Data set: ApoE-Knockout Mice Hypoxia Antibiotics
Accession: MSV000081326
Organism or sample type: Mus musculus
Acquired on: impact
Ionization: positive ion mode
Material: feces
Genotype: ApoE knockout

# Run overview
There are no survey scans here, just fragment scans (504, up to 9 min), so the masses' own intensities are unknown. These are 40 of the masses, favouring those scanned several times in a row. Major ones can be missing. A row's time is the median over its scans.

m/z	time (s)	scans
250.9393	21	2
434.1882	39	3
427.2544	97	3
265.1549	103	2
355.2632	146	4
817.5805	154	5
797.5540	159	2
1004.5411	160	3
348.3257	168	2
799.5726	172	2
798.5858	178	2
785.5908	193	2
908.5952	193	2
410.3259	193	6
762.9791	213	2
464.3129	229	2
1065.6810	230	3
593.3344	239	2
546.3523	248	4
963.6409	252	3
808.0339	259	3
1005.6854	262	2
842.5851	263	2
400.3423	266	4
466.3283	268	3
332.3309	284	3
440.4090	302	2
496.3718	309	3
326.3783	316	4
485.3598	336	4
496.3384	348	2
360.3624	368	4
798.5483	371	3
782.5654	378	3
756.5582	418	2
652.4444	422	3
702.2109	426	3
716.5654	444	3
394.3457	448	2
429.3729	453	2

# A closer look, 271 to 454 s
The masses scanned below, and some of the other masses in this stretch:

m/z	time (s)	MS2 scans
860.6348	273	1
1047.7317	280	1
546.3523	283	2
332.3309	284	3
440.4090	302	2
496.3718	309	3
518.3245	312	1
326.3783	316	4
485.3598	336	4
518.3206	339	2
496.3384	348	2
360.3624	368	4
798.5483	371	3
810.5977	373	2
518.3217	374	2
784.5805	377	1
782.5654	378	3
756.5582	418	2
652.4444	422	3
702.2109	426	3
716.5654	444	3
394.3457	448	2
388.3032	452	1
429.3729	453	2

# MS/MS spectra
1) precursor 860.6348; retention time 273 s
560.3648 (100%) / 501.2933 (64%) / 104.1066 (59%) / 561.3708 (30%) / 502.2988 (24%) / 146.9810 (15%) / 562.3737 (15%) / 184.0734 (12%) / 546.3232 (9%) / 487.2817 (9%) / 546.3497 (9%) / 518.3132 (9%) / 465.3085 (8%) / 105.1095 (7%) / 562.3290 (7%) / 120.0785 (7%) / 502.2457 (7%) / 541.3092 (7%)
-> Low-mass fragments fit 104.1066 C5H14NO+.

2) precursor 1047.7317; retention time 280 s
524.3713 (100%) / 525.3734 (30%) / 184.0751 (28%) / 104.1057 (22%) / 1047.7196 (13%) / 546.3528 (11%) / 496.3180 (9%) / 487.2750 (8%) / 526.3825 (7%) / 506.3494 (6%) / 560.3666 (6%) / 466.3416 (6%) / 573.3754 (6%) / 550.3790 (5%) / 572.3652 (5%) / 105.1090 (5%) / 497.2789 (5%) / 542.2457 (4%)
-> Composition C52H109N2O14P2+; not identified further. This ion alone may not settle the call. Some main peaks are unassigned, so the spectrum may be mixed.

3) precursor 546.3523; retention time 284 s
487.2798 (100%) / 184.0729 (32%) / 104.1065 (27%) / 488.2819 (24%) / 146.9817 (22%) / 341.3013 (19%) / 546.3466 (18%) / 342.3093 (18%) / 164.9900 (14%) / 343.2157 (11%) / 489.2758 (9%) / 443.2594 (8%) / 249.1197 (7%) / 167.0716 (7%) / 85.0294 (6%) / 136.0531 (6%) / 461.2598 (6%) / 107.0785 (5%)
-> Lipid LPC 18:0 (C26H54NO7P, [M+Na]+); chains and positions are not fixed. (p = 0.92).
Fragment ions:
  m/z 487.2798 C23H45NaO7P+
  m/z 167.0716 C9H11O3+
  m/z 146.9817 C2H5NaO4P+
  m/z 104.1065 C5H14NO+
  m/z 85.0294 C4H5O2+

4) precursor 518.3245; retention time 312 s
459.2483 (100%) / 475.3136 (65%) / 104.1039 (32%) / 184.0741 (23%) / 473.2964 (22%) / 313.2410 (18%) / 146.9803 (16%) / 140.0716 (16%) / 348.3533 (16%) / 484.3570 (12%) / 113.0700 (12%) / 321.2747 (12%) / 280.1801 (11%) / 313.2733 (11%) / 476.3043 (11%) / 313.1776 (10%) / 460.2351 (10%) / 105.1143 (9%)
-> Best ion formula, uncertain: C24H50NNaO7P+. This ion alone may not settle the call.

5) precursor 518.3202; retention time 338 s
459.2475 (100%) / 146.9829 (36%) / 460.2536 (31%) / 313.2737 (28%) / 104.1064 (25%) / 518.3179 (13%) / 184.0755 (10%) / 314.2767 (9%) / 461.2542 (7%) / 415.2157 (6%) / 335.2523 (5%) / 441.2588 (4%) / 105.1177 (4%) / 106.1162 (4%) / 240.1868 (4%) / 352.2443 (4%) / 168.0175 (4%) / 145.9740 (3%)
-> A weak lead: LPC 16:0, C24H50NO7P, [M+Na]+. (p = 0.58).
Fragment ions:
  m/z 518.3179 C24H50NNaO7P+ (precursor)
  m/z 459.2475 C21H41NaO7P+
  m/z 313.2737 C19H37O3+
  m/z 184.0755 C12H10NO+
  m/z 146.9829 C2H5NaO4P+
  m/z 104.1064 C5H14NO+

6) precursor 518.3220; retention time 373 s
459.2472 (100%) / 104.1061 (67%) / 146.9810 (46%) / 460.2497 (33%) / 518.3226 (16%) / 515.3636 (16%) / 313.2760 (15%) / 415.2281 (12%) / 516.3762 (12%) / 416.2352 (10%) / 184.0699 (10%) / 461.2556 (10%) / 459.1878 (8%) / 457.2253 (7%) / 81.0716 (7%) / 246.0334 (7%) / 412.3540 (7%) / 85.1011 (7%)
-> Low-mass fragments fit 85.1011 C6H13+.

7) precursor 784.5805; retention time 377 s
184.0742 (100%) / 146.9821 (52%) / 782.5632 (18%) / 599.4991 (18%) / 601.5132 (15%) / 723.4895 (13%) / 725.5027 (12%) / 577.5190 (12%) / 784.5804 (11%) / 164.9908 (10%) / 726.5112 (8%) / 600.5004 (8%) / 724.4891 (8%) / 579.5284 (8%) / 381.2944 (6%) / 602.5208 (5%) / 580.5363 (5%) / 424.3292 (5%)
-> Ion C44H83NO8P+, likely [M+H]+ of C44H82NO8P; structure open. (p = 0.89).
Fragment ions:
  m/z 784.5804 C44H83NO8P+ (precursor)
  m/z 726.5112 C40H73NO8P+
  m/z 577.5190 C37H69O4+
  m/z 184.0742 C5H15NO4P+

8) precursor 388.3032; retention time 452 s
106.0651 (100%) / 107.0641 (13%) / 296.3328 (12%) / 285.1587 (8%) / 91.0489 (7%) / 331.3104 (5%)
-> Candidate ion formulas, none certain: C21H42NO5+, score 0.25. Low-mass fragments fit 106.0651 C7H8N+.

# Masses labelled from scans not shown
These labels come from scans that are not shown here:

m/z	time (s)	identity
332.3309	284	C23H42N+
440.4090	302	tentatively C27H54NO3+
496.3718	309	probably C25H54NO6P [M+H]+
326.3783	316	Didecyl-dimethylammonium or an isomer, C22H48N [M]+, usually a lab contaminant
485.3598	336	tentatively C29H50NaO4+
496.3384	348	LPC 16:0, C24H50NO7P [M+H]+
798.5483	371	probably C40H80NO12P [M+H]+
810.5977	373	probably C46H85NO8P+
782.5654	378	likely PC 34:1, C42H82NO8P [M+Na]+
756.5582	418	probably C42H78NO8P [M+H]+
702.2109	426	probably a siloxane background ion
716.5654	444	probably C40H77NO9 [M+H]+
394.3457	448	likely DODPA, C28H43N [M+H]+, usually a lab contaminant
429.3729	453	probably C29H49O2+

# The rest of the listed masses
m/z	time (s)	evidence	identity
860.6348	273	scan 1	unlabelled
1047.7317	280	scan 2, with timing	probably [2M+H]+ of the molecule that gives 546.3523 (LPC 18:0)
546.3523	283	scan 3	LPC 18:0, C26H54NO7P [M+Na]+
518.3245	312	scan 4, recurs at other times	tentatively C24H50NNaO7P+ (perhaps background, or a peak's tail)
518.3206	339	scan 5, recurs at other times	tentatively LPC 16:0, C24H50NO7P [M+Na]+ (perhaps background, or a peak's tail)
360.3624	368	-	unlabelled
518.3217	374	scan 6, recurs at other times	unlabelled (perhaps background, or a peak's tail)
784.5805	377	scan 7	probably C44H82NO8P [M+H]+
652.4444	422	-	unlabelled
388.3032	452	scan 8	unlabelled

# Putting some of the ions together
- At 283 s, 2 masses probably come from one molecule, LPC 18:0 (C26H54NO7P): 546.3523 [M+Na]+ and 1047.7317 [2M+H]+.